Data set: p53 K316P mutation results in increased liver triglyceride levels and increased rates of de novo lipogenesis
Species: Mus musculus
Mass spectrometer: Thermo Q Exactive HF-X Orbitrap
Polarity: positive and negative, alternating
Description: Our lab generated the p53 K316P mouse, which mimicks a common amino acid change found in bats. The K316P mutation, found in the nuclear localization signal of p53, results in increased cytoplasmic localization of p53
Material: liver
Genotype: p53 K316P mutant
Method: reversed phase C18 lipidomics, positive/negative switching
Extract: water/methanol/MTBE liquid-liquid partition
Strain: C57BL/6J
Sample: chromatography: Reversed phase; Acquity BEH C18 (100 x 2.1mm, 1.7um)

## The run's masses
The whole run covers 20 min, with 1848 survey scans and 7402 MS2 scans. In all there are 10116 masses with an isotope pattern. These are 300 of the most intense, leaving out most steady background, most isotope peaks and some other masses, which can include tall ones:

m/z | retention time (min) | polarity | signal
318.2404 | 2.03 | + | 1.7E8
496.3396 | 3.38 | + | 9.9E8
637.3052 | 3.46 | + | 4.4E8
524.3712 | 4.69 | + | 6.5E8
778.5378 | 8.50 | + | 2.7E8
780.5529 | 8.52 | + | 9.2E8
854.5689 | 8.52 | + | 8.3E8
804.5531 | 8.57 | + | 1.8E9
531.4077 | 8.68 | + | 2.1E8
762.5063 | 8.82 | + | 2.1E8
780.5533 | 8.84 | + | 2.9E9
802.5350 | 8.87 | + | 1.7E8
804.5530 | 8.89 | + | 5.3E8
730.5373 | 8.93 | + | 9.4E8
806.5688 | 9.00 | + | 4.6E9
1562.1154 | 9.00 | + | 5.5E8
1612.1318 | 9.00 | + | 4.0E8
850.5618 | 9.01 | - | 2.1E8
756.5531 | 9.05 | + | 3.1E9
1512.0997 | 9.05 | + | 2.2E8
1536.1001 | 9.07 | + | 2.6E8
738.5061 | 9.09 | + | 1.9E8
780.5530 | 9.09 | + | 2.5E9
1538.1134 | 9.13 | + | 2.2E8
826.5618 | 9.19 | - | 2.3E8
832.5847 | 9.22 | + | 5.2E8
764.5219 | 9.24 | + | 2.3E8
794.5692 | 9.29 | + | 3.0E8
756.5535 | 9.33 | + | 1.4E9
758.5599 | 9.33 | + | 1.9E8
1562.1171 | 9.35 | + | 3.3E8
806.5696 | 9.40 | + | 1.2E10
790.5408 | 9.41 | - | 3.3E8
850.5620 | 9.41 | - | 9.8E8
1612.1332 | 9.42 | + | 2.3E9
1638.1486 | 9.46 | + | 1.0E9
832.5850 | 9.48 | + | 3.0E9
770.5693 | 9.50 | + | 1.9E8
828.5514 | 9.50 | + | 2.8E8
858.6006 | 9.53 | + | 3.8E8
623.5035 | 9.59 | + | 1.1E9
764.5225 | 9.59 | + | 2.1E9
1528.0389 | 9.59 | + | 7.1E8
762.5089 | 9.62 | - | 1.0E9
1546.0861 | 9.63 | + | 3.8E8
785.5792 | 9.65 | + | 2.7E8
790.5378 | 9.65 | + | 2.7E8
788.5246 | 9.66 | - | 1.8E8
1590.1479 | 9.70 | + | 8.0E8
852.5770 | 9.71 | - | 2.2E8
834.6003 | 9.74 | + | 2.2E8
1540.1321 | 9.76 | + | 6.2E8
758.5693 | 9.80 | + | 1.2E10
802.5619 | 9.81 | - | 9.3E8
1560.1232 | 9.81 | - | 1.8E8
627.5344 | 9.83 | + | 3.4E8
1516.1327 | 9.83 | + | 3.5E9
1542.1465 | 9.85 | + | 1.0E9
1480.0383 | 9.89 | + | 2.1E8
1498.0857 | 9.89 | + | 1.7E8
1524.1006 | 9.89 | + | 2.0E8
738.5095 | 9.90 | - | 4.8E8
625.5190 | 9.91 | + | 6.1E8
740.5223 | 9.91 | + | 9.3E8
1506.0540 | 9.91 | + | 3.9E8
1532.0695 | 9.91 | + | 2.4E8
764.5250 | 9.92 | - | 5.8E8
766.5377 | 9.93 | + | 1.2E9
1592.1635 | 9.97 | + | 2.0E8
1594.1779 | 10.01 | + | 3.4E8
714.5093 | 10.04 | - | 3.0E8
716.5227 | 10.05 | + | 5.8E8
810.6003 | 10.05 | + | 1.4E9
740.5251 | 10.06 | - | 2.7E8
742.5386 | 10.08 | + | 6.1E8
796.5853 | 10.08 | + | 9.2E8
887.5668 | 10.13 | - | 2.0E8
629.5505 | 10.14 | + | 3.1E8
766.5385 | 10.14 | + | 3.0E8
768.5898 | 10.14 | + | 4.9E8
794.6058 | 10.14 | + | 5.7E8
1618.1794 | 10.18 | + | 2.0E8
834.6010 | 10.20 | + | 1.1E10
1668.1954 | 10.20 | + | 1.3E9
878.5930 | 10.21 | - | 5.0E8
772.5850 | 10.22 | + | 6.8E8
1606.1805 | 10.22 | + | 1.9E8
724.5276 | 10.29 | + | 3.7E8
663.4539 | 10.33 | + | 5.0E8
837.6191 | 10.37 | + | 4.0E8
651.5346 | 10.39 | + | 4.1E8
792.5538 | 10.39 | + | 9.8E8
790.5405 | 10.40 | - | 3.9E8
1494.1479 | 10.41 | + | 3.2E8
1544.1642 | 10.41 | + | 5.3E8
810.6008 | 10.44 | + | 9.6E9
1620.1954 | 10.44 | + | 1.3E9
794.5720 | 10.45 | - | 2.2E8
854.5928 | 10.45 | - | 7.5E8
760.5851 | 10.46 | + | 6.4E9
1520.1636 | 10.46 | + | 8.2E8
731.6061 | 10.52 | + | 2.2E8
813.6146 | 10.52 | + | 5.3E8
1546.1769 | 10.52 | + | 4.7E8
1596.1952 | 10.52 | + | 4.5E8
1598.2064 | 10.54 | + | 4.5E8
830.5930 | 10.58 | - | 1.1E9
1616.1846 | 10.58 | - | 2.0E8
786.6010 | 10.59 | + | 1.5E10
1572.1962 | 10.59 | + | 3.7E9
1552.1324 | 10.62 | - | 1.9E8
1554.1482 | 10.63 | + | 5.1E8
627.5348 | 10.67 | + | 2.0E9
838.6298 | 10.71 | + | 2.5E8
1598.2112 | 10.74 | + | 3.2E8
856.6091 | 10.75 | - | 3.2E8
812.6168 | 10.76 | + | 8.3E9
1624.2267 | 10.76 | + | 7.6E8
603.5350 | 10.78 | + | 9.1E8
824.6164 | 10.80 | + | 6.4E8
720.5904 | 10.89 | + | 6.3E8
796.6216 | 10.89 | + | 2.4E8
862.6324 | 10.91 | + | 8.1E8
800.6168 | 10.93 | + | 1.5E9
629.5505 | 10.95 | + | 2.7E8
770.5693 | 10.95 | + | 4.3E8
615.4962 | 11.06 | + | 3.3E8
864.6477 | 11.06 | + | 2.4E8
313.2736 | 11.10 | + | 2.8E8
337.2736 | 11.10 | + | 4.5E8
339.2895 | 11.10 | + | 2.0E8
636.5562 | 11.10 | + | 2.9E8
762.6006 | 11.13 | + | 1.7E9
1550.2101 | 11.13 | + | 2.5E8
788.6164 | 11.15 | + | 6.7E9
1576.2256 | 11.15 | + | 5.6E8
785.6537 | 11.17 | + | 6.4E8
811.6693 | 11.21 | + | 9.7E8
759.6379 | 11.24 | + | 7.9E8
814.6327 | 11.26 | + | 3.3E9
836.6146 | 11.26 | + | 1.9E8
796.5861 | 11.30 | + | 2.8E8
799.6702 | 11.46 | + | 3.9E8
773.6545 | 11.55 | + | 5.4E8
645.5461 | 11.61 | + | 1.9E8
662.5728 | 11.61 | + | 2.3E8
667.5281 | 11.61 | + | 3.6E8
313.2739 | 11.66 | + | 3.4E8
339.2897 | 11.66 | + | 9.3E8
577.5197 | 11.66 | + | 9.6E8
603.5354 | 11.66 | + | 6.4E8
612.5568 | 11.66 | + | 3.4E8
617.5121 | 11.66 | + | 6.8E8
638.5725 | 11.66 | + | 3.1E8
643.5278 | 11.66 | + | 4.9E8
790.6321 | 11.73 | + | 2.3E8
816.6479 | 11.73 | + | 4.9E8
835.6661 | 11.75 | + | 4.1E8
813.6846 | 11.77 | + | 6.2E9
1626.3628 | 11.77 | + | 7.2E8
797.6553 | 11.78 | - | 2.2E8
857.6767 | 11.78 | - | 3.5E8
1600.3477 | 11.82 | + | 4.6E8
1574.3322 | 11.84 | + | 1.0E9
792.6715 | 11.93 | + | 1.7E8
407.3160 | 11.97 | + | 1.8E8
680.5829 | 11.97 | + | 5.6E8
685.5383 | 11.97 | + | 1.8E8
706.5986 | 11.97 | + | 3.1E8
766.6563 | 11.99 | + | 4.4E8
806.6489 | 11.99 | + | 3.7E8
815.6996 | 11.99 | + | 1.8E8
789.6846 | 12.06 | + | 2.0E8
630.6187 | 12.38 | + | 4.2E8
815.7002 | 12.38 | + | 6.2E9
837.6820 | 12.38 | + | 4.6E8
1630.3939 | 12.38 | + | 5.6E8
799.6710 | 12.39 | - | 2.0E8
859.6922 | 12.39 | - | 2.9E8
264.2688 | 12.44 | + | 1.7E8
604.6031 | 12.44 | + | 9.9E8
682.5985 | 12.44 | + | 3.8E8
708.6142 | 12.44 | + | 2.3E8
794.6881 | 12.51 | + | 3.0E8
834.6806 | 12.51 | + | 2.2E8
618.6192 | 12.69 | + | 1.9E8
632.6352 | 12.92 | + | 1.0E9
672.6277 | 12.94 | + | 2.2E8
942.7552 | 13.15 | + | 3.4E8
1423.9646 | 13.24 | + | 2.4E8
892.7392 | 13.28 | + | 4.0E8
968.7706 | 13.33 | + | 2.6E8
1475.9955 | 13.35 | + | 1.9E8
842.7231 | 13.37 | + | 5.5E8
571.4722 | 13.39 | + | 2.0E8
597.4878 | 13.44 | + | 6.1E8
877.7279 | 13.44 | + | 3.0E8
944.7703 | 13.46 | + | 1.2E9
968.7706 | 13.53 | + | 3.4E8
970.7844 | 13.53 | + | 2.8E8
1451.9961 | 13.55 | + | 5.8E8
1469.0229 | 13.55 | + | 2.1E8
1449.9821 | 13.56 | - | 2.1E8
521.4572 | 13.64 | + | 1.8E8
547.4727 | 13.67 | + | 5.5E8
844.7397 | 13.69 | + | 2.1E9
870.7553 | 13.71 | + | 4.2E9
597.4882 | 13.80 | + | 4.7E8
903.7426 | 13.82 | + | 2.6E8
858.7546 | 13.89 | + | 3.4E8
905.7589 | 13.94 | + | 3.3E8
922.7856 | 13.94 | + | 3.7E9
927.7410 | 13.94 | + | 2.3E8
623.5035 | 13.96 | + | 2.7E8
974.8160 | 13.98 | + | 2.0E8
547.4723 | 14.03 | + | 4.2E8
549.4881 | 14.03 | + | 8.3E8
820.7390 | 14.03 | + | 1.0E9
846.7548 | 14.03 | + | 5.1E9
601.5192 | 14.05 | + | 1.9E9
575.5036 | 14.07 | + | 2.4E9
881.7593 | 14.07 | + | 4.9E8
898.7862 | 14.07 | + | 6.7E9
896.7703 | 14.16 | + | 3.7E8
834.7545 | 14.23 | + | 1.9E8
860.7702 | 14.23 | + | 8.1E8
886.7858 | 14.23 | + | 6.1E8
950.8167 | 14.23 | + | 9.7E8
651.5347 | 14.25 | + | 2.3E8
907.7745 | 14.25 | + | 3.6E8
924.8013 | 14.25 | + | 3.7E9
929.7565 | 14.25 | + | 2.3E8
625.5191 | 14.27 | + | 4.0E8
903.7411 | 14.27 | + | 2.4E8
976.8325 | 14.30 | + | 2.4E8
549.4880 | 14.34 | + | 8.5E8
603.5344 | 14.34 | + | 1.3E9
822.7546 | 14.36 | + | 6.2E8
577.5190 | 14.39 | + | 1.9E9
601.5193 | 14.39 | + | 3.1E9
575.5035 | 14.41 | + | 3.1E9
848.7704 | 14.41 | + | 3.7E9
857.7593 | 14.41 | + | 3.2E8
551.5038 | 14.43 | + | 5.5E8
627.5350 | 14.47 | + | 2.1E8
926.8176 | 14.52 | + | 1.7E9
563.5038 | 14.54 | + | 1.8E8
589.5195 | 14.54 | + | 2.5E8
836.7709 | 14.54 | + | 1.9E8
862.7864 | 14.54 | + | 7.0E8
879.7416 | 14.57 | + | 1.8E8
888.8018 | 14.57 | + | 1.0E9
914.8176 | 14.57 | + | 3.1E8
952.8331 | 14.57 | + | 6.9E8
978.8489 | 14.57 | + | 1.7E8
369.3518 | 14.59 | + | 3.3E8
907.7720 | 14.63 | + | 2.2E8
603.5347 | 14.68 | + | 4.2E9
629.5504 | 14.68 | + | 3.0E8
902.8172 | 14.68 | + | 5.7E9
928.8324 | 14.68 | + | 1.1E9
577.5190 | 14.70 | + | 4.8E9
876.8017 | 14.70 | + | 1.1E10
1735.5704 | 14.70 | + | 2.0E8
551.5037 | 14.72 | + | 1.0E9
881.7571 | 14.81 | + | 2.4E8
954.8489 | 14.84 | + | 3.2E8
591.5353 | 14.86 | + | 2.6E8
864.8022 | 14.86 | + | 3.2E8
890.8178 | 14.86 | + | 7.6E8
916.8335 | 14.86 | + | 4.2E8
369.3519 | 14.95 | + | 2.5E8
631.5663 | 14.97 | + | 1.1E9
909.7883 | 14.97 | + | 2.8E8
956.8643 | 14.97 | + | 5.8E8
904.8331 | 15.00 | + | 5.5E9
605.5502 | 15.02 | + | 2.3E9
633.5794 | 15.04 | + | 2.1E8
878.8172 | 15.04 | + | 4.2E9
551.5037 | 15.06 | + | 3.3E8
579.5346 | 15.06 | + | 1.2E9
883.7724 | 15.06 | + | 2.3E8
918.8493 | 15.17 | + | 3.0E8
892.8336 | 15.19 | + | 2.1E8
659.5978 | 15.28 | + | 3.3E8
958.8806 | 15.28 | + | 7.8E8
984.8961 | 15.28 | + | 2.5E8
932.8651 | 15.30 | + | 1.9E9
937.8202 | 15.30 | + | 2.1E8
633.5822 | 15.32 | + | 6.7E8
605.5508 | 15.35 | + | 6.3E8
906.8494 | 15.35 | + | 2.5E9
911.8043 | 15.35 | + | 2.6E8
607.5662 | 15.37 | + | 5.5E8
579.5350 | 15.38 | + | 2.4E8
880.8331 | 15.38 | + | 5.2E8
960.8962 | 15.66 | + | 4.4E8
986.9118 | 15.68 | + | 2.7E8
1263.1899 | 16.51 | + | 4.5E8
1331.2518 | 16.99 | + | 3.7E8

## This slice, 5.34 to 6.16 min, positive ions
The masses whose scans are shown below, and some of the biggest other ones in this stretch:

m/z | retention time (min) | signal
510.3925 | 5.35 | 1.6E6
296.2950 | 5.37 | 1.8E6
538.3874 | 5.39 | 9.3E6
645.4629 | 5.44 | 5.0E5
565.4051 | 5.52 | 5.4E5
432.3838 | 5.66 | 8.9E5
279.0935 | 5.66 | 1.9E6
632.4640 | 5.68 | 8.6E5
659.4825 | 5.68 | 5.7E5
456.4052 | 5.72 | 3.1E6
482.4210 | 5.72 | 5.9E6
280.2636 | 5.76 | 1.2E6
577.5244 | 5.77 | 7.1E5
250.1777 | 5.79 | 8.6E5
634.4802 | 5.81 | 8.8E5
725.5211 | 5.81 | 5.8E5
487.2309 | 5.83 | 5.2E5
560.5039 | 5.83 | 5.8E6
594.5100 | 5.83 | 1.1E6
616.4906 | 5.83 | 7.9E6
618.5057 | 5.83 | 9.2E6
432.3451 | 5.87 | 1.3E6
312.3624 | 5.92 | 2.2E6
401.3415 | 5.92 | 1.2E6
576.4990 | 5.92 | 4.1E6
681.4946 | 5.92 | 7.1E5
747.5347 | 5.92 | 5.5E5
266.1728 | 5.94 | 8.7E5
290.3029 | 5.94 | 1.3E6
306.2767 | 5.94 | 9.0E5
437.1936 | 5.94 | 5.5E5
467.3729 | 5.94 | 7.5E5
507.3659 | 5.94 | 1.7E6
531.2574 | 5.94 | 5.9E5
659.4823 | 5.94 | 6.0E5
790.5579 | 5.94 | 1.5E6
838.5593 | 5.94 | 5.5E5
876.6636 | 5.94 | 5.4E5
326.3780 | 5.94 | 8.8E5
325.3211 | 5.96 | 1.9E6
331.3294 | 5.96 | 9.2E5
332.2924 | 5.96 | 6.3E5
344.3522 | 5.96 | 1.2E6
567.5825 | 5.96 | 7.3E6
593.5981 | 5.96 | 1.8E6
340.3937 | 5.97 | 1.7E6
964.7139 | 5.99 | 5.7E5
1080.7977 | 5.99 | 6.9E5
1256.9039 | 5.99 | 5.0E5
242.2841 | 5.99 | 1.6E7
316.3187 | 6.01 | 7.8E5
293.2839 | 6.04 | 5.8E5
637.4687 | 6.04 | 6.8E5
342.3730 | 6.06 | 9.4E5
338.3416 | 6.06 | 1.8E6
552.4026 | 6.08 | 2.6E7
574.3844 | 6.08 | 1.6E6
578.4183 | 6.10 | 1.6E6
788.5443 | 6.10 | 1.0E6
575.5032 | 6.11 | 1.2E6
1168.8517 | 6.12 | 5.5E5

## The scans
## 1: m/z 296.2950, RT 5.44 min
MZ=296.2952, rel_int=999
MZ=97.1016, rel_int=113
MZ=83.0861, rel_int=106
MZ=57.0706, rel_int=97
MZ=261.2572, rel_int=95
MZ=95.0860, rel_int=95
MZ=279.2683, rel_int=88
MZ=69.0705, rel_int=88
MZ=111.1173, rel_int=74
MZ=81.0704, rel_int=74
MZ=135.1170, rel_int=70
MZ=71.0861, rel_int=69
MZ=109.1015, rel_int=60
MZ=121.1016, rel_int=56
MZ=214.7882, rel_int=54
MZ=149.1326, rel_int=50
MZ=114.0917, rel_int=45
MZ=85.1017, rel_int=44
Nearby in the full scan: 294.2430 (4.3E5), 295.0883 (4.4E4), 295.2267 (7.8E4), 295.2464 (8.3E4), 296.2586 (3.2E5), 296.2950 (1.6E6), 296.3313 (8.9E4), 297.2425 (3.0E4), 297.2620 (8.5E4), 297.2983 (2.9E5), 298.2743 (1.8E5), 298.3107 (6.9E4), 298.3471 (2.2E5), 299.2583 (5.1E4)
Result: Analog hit: FA 22:1 amide | [M+H]+ | delta -42.0470 | -C3H6. So [M+H]+ of C19H37NO. Reads as C3H6 fewer (shorter chain).
Peak assignments:
  296.2952: C19H38NO+ precursor
  279.2683: C19H35O+ (NH3 lost)
  149.1326: C11H17+
  135.1170: C10H15+
  121.1016: C9H13+
  114.0917: C6H12NO+
  111.1173: C8H15+
  109.1015: C8H13+
  97.1016: C7H13+
  95.0860: C7H11+
  85.1017: C6H13+
  83.0861: C6H11+
  81.0704: C6H9+
  71.0861: C5H11+
  69.0705: C5H9+
  57.0706: C4H9+

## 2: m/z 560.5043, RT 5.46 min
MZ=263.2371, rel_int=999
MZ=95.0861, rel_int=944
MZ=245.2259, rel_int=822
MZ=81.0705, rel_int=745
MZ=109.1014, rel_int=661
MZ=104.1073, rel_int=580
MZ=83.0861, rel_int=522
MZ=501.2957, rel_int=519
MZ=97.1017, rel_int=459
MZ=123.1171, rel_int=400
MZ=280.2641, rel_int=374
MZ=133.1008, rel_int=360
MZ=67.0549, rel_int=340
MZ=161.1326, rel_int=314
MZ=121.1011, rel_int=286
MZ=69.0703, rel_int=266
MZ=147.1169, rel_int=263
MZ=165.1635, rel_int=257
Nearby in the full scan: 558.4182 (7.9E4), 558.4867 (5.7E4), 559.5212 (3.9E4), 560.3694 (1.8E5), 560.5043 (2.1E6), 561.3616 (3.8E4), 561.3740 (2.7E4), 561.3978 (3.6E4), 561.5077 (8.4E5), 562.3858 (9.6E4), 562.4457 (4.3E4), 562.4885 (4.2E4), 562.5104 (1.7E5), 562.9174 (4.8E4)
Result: Ion formula C36H66NO3+; adduct and structure open. Estimated probability 0.94.
Peak assignments:
  280.2641: C18H34NO+
  263.2371: C18H31O+
  165.1635: C12H21+
  161.1326: C12H17+
  147.1169: C11H15+
  133.1008: C10H13+
  123.1171: C9H15+
  121.1011: C9H13+
  109.1014: C8H13+
  104.1073: C5H14NO+
  97.1017: C7H13+
  95.0861: C7H11+
  83.0861: C6H11+
  81.0705: C6H9+
  69.0703: C5H9+
  67.0549: C5H7+

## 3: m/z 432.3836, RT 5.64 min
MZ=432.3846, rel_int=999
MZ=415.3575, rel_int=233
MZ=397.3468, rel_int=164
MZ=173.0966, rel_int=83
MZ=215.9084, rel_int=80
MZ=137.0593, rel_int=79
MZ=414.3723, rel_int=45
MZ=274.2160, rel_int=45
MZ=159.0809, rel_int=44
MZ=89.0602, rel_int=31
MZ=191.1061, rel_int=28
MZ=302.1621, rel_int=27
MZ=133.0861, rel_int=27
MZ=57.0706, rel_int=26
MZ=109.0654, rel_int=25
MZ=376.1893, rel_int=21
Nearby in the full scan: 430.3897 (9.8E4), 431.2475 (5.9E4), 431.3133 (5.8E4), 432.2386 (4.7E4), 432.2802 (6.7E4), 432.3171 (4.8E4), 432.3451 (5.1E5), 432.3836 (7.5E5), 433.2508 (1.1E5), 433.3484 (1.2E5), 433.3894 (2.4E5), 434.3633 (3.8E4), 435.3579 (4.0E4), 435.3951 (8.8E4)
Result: Ion formula C28H50NO2+; adduct and structure open. Estimated probability 0.98.
Peak assignments:
  432.3846: C28H50NO2+ precursor
  415.3575: C28H47O2+ (NH3 lost)
  397.3468: C28H45O+ (H2O + NH3 lost)
  173.0966: C12H13O+
  159.0809: C11H11O+
  137.0593: C8H9O2+
  109.0654: C7H9O+
  57.0706: C4H9+

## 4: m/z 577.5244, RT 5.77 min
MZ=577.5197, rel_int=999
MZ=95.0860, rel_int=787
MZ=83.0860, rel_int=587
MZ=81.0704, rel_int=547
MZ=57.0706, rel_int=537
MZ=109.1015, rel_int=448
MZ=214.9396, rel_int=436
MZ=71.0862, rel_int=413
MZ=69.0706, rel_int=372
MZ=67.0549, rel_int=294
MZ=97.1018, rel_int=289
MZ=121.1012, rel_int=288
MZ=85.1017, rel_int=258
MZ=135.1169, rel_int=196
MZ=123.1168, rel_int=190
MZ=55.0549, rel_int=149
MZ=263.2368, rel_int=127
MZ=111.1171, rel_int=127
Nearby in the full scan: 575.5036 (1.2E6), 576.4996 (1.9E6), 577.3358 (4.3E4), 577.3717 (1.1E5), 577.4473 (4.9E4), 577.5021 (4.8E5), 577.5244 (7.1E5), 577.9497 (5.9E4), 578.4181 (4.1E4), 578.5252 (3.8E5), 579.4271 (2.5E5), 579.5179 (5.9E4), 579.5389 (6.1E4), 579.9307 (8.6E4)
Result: Small ions: 135.1169 C10H15+, 123.1168 C9H15+, 121.1012 C9H13+, 111.1171 C8H15+, 109.1015 C8H13+, 97.1018 C7H13+, 95.0860 C7H11+, 85.1017 C6H13+, 83.0860 C6H11+, 81.0704 C6H9+, 71.0862 C5H11+, 69.0706 C5H9+, 67.0549 C5H7+, 57.0706 C4H9+, 55.0549 C4H7+. The spectrum may be mixed.

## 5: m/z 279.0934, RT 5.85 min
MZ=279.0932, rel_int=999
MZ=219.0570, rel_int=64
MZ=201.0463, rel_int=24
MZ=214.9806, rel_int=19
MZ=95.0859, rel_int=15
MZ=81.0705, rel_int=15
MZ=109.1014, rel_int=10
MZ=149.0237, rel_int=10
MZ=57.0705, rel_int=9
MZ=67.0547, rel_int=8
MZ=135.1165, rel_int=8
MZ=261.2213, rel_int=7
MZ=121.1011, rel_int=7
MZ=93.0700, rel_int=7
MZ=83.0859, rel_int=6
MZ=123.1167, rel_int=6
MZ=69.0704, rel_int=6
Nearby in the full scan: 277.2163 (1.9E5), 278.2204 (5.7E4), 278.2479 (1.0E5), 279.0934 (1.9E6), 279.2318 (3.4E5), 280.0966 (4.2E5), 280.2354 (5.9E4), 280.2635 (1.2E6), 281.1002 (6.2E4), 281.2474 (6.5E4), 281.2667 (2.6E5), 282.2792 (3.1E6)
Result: Ion formula C18H16OP+; adduct and structure open.

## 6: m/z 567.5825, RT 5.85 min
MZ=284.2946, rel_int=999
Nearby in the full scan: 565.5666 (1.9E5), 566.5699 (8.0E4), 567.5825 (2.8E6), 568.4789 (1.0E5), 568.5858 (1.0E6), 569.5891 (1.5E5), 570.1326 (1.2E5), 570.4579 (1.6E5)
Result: Ion formula C36H75N2O2+; adduct and structure open.

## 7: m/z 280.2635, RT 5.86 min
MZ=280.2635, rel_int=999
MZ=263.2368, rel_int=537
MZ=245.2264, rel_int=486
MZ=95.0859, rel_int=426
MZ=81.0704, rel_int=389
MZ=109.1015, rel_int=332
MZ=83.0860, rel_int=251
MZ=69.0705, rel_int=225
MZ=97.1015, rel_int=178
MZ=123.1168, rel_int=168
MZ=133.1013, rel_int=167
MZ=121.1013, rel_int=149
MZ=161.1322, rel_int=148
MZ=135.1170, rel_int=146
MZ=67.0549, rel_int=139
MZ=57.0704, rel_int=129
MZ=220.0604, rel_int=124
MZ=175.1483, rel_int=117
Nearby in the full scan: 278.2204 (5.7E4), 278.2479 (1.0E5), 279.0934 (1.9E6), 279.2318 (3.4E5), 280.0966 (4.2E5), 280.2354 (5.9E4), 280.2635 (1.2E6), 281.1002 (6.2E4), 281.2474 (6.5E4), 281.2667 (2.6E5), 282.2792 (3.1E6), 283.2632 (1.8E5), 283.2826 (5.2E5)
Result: Ion formula C18H34NO+; adduct and structure open. Estimated probability 1.00.
Peak assignments:
  280.2635: C18H34NO+ precursor
  245.2264: C18H29+ (H2O + NH3 lost)
  135.1170: C10H15+
  133.1013: C10H13+
  123.1168: C9H15+
  121.1013: C9H13+
  109.1015: C8H13+
  97.1015: C7H13+
  95.0859: C7H11+
  83.0860: C6H11+
  81.0704: C6H9+
  69.0705: C5H9+
  67.0549: C5H7+
  57.0704: C4H9+

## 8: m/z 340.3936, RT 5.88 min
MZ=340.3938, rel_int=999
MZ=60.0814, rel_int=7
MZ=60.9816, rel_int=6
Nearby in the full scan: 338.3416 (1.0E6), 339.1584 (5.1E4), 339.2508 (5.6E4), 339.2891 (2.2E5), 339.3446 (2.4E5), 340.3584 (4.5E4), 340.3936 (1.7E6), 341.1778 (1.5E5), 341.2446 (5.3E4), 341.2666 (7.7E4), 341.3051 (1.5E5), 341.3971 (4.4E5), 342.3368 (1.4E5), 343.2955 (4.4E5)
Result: Best ion formula, uncertain: C23H50N+. Estimated probability 0.52.
Peak assignments:
  340.3938: C23H50N+ precursor
  60.0814: C3H10N+

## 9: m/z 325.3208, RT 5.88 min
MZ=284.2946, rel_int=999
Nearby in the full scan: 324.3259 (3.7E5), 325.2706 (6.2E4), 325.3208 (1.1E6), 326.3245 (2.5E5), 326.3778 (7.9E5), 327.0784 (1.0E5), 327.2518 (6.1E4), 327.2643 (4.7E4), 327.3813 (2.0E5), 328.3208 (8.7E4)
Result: Best ion formula, uncertain: C20H41N2O+.

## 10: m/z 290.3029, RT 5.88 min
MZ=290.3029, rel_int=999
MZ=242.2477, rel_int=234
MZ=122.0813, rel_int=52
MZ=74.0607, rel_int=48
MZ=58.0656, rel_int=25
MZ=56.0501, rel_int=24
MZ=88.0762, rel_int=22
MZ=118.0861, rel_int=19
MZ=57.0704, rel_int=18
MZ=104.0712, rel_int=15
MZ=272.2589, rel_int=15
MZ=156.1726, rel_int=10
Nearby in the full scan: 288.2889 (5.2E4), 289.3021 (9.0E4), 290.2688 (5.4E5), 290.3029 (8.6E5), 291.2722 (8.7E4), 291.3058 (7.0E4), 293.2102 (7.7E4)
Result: Small ions: 88.0762 C4H10NO+, 74.0607 C3H8NO+, 58.0656 C3H8N+, 57.0704 C4H9+, 56.0501 C3H6N+.

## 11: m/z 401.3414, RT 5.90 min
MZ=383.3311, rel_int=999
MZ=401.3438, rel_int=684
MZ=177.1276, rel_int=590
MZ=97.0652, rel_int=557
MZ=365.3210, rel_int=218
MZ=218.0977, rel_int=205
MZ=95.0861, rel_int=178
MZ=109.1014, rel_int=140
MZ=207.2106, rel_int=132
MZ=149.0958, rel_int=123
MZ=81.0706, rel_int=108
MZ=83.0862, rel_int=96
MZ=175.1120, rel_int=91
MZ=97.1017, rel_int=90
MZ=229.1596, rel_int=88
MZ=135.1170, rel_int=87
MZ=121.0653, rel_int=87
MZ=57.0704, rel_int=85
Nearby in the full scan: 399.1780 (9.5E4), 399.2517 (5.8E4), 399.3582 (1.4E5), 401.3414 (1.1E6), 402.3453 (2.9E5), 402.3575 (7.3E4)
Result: [M+H]+ of C27H44O2. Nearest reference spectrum 7-alpha-hydroxy-4-cholesten-3-one, CC12CCC(=O)C=C1CC(O)C1C2CCC2(C)C(C(C)CCCC(C)C)CCC12; the fit is partial, so an isomer is as likely. Ambiguous: 7alpha-Hydroxy-4-cholesten-3-one (CC(C)CCCC(C)C1CCC2C3C(O)C=C4CC(=O)CCC4(C)C3CCC12C) fits too.
Peak assignments:
  401.3438: C27H45O2+ precursor
  383.3311: C27H43O+ (H2O lost)
  365.3210: C27H41+ (2 H2O lost)
  229.1596: C16H21O+
  207.2106: C15H27+
  177.1276: C12H17O+
  175.1120: C12H15O+
  149.0958: C10H13O+
  135.1170: C10H15+
  121.0653: C8H9O+
  109.1014: C8H13+
  97.0652: C6H9O+
  95.0861: C7H11+
  83.0862: C6H11+
  81.0706: C6H9+

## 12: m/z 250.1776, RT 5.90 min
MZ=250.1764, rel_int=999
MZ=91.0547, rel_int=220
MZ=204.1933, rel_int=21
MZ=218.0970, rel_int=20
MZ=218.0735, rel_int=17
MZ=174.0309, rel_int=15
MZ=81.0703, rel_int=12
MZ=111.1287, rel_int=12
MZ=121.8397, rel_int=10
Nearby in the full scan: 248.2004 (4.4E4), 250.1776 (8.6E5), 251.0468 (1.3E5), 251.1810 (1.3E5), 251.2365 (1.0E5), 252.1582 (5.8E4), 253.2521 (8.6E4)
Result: Small ions: 81.0703 C6H9+. Candidate ion formulas, none certain: C13H25NNaO2+ 0.09.

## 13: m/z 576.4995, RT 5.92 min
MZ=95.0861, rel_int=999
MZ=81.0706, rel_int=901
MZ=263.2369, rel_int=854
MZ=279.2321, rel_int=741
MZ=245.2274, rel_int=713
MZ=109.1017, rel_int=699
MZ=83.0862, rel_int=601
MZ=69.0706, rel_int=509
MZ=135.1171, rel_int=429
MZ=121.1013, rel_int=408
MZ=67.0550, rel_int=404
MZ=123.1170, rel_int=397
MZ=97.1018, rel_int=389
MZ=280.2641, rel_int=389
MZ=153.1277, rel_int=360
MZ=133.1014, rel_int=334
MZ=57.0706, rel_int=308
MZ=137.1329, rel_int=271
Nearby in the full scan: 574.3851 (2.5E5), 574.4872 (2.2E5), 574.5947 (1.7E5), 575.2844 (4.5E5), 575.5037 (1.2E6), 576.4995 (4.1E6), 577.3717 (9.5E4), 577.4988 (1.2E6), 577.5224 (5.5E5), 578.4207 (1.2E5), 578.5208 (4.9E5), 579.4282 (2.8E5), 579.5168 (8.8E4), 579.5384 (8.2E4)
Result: Best ion formula, uncertain: C36H66NO4+. Estimated probability 0.56.
Peak assignments:
  280.2641: C18H34NO+
  279.2321: C18H31O2+
  263.2369: C18H31O+
  245.2274: C18H29+
  153.1277: C10H17O+
  137.1329: C10H17+
  135.1171: C10H15+
  133.1014: C10H13+
  123.1170: C9H15+
  121.1013: C9H13+
  109.1017: C8H13+
  97.1018: C7H13+
  95.0861: C7H11+
  83.0862: C6H11+
  81.0706: C6H9+
  69.0706: C5H9+
  67.0550: C5H7+
  57.0706: C4H9+

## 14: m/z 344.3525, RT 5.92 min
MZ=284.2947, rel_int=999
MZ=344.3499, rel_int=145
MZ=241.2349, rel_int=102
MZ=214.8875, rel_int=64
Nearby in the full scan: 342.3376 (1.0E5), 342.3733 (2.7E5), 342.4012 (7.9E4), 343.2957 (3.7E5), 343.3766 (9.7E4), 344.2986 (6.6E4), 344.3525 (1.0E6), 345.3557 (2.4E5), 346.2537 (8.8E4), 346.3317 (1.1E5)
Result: Best ion formula, uncertain: C21H46NO2+. Estimated probability 0.59.
Peak assignments:
  344.3499: C21H46NO2+ precursor
  284.2947: C18H38NO+ (C3H8O lost)

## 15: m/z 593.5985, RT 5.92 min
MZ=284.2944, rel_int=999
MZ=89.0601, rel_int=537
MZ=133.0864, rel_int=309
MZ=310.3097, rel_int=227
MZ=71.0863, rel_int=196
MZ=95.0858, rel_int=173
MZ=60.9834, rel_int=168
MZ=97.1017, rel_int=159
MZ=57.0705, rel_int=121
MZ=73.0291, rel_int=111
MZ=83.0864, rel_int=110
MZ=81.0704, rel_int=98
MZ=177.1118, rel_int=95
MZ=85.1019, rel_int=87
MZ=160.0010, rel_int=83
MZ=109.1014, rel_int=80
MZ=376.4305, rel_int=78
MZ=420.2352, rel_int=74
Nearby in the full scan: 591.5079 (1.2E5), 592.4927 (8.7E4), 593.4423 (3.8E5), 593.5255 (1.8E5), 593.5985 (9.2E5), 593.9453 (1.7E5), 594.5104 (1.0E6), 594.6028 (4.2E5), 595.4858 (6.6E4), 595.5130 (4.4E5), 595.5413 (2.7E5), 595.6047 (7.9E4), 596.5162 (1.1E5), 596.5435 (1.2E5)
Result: Best ion formula, uncertain: C38H77N2O2+.

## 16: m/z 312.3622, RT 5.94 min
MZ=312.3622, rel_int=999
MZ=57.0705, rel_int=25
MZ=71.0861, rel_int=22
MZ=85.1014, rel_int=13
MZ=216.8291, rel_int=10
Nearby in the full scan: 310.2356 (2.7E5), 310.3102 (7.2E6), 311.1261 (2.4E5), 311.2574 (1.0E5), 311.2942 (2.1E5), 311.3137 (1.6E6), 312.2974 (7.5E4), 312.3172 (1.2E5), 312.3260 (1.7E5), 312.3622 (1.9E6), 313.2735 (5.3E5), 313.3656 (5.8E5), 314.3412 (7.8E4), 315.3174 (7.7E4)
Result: Best ion formula, uncertain: C21H46N+. Estimated probability 0.75. Class: Organonitrogen compounds.
Peak assignments:
  312.3622: C21H46N+ precursor
  85.1014: C6H13+
  71.0861: C5H11+
  57.0705: C4H9+

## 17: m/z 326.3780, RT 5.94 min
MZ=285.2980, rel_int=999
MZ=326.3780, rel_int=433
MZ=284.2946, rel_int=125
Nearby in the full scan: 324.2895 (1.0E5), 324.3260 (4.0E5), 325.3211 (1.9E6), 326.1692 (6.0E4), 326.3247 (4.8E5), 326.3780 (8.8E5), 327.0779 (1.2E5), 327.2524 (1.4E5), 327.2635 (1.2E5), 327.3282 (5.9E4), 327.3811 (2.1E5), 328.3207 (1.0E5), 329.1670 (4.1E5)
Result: Best ion formula, uncertain: C22H48N+. Some main peaks are unassigned, so the spectrum may be mixed.

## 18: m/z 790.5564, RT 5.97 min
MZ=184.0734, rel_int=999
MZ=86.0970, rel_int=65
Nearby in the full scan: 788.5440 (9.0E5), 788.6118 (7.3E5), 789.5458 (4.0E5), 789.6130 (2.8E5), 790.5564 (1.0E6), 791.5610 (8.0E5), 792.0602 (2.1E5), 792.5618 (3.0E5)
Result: Likely formula C42H80NO10P ([M+H]+, ion C42H81NO10P+). Estimated probability 0.94. Class: Glycerophospholipids.
Peak assignments:
  184.0734: C5H15NO4P+
  86.0970: C5H12N+

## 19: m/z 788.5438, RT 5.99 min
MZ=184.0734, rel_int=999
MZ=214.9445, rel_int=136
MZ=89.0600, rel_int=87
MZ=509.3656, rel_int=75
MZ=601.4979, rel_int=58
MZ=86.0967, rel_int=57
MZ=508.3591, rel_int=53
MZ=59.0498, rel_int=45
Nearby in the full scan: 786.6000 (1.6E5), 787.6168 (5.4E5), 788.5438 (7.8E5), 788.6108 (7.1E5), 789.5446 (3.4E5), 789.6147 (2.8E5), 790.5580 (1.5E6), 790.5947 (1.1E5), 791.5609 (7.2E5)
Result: Lipid PS 36:2 (C42H78NO10P, [M+H]+); chains and positions are not fixed. Estimated probability 0.95.
Peak assignments:
  601.4979: C35H70O5P+
  508.3591: C29H51NO4P+
  184.0734: C5H15NO4P+
  86.0967: C5H12N+
  59.0498: C3H7O+

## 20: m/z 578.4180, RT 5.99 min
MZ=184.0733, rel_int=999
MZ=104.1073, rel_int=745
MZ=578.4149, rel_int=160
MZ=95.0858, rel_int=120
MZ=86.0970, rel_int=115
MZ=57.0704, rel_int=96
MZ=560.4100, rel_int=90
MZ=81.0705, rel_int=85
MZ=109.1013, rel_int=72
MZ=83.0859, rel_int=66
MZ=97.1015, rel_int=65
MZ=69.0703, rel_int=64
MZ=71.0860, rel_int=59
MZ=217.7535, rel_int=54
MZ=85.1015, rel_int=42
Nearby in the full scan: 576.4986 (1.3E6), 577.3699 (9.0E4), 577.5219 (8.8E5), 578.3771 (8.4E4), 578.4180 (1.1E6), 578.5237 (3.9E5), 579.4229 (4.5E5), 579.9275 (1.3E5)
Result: LPC 22:1, C30H60NO7P, [M+H]+; lysophosphatidylcholine by its class-specific fragments. Double-bond position and branching are not determined.
Peak assignments:
  578.4149: C30H61NO7P+ precursor
  560.4100: C30H59NO6P+ (H2O lost)
  184.0733: C5H15NO4P+
  109.1013: C8H13+
  104.1073: C5H14NO+
  97.1015: C7H13+
  95.0858: C7H11+
  86.0970: C5H12N+
  85.1015: C6H13+
  83.0859: C6H11+
  81.0705: C6H9+
  71.0860: C5H11+
  69.0703: C5H9+
  57.0704: C4H9+

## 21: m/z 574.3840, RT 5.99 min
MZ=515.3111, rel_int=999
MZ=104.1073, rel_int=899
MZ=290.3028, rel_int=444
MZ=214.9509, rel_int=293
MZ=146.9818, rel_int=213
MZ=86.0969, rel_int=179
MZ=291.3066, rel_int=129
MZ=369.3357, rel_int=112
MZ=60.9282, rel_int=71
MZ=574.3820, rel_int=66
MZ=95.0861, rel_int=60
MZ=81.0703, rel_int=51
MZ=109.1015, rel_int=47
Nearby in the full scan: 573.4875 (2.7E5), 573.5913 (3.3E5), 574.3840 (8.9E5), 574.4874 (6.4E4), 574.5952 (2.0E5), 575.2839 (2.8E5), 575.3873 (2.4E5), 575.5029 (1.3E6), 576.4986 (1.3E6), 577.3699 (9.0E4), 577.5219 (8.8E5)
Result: Tentatively the lipid LPC 20:0 (C28H58NO7P, [M+Na]+). Estimated probability 0.52.
Peak assignments:
  574.3820: C28H58NNaO7P+ precursor
  515.3111: C25H49NaO7P+ (C3H9N lost)
  146.9818: C2H5NaO4P+
  109.1015: C8H13+
  104.1073: C5H14NO+
  95.0861: C7H11+
  86.0969: C5H12N+
  81.0703: C6H9+

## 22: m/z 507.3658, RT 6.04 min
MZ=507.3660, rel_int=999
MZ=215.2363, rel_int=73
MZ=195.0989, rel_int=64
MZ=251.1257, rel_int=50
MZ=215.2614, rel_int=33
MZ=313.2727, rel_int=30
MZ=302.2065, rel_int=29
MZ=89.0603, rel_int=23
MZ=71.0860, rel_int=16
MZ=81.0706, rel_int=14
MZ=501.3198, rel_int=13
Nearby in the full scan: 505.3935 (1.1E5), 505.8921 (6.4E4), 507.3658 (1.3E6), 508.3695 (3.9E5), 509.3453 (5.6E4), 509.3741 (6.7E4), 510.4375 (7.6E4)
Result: Ion formula C28H52NaO6+; adduct and structure open. This scan alone may not settle the call.

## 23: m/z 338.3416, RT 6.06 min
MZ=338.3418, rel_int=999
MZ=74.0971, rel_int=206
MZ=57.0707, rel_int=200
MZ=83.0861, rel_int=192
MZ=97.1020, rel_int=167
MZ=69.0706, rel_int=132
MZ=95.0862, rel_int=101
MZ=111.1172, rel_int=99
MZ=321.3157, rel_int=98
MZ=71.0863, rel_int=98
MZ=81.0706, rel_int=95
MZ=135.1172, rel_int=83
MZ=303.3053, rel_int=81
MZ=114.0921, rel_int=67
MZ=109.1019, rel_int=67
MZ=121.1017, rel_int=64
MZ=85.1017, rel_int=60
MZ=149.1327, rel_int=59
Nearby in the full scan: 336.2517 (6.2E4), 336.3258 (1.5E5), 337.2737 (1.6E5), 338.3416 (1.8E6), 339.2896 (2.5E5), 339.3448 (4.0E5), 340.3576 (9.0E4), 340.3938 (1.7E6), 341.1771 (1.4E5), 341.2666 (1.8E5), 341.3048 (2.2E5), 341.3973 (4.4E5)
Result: Probably FA 22:1 amide, C22H43NO, as [M+H]+. Estimated probability 0.84.
Peak assignments:
  338.3418: C22H44NO+ precursor
  321.3157: C22H41O+ (NH3 lost)
  303.3053: C22H39+ (H2O + NH3 lost)
  149.1327: C11H17+
  135.1172: C10H15+
  121.1017: C9H13+
  114.0921: C6H12NO+
  111.1172: C8H15+
  109.1019: C8H13+
  97.1020: C7H13+
  95.0862: C7H11+
  85.1017: C6H13+
  83.0861: C6H11+
  81.0706: C6H9+
  74.0971: C4H12N+
  71.0863: C5H11+
  69.0706: C5H9+
  57.0707: C4H9+

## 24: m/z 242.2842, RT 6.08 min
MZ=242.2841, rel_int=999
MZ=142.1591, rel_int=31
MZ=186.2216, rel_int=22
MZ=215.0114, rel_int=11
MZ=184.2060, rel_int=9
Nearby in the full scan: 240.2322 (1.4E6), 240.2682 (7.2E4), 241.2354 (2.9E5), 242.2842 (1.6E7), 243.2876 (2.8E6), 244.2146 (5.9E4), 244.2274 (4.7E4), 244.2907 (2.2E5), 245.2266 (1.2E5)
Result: [M]+ of C16H36N; a weak lead is Tetrabutylammonium, CCCC[N+](CCCC)(CCCC)CCCC or something close to it. Estimated probability 0.64.
Possible structures for C16H36N [M]+ (probability):
  Tetrabutylammonium, CCCC[N+](CCCC)(CCCC)CCCC, p=0.39
  not listed, p=0.61
Peak assignments:
  242.2841: C16H36N+ precursor
  186.2216: C12H28N+ (C4H8 lost)
  184.2060: C12H26N+ (C4H10 lost)
  142.1591: C9H20N+

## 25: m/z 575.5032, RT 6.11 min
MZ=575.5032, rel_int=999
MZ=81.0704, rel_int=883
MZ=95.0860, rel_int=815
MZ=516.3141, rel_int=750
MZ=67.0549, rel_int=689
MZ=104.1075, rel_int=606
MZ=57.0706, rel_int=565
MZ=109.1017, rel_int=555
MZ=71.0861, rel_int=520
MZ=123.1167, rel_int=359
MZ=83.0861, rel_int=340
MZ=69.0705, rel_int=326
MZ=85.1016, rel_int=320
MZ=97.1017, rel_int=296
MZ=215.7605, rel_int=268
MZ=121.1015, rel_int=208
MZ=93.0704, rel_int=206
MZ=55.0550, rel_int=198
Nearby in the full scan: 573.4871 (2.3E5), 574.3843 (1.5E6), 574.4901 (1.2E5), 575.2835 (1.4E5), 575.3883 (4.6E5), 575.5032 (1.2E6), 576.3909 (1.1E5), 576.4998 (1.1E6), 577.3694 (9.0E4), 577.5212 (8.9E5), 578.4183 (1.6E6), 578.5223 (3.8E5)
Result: Small ions: 123.1167 C9H15+, 121.1015 C9H13+, 109.1017 C8H13+, 104.1075 C5H14NO+, 97.1017 C7H13+, 95.0860 C7H11+, 93.0704 C7H9+, 85.1016 C6H13+, 83.0861 C6H11+, 81.0704 C6H9+, 71.0861 C5H11+, 69.0705 C5H9+, 67.0549 C5H7+, 57.0706 C4H9+, 55.0550 C4H7+.

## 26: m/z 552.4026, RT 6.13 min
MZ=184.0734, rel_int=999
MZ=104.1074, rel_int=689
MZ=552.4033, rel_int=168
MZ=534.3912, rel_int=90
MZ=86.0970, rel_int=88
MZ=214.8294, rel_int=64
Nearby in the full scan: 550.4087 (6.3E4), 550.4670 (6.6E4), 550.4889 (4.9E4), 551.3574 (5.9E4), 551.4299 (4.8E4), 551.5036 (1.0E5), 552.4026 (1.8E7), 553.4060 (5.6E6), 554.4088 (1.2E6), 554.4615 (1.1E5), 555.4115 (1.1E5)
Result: Appears at about the same time as scan 21, and together they fit one molecule, C28H58NO7P, as [M+Na]+ there and [M+H]+ here. Lipid: LPC 20:0 (C28H58NO7P, [M+H]+).
Peak assignments:
  552.4033: C28H59NO7P+ precursor
  184.0734: C5H15NO4P+
  104.1074: C5H14NO+
  86.0970: C5H12N+

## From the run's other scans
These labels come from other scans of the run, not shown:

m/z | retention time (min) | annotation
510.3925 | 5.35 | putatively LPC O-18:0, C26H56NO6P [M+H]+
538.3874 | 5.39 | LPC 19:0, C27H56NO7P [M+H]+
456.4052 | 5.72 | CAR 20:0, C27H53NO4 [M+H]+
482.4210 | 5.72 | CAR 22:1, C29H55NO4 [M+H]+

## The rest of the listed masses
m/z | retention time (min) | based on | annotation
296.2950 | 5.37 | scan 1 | probably C19H37NO [M+H]+
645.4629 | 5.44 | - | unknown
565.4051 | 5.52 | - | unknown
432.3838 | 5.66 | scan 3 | C28H50NO2+
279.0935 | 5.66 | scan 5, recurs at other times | probably C18H16OP+ (perhaps background, or a peak's tail)
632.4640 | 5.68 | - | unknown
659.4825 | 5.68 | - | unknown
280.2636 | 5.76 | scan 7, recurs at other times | C18H34NO+ (perhaps background, or a peak's tail)
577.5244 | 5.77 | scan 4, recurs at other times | unknown (perhaps background, or a peak's tail)
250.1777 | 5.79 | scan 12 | unknown
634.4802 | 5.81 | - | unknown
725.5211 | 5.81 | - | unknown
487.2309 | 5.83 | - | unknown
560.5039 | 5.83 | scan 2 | C36H66NO3+
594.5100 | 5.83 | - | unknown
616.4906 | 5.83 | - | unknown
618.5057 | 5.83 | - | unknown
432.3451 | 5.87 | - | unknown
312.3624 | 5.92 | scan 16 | tentatively C21H46N+
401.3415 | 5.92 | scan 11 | tentatively 7-alpha-hydroxy-4-cholesten-3-one or an isomer, C27H44O2 [M+H]+
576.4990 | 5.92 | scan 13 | tentatively C36H66NO4+
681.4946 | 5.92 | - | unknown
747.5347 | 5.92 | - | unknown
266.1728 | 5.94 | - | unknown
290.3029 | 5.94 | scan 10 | unknown
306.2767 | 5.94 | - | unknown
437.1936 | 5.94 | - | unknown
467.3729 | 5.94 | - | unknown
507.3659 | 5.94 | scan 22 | probably C28H52NaO6+
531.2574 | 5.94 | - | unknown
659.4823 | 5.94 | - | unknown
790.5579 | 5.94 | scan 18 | probably C42H80NO10P [M+H]+
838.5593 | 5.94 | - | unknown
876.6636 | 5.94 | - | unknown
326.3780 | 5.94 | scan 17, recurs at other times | tentatively C22H48N+ (the spectrum may be mixed) (perhaps background, or a peak's tail)
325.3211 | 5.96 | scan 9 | tentatively C20H41N2O+
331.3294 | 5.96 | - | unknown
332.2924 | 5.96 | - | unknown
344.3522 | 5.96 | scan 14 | tentatively C21H46NO2+
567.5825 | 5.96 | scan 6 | probably C36H75N2O2+
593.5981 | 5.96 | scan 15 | tentatively C38H77N2O2+
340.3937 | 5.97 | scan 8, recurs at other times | tentatively C23H50N+ (perhaps background, or a peak's tail)
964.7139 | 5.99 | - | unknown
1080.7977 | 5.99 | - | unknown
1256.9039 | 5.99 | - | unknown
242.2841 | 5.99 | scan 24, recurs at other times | tentatively Tetrabutylammonium or an isomer, C16H36N [M]+, usually a lab contaminant (perhaps background, or a peak's tail)
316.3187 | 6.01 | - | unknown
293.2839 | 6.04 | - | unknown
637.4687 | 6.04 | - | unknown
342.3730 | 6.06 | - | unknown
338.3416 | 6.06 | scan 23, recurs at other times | likely FA 22:1 amide, C22H43NO [M+H]+, usually a lab contaminant (perhaps background, or a peak's tail)
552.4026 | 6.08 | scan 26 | LPC 20:0, C28H58NO7P [M+H]+
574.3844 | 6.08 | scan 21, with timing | probably [M+Na]+ of the molecule that gives 552.4026 (LPC 20:0)
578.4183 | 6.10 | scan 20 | LPC 22:1, C30H60NO7P [M+H]+
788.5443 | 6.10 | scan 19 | PS 36:2, C42H78NO10P [M+H]+
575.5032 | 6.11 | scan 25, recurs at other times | unknown (perhaps background, or a peak's tail)
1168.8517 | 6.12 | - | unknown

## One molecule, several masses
- At 6.08 min, 2 masses probably come from one molecule, LPC 20:0 (C28H58NO7P): 552.4026 [M+H]+ and 574.3844 [M+Na]+.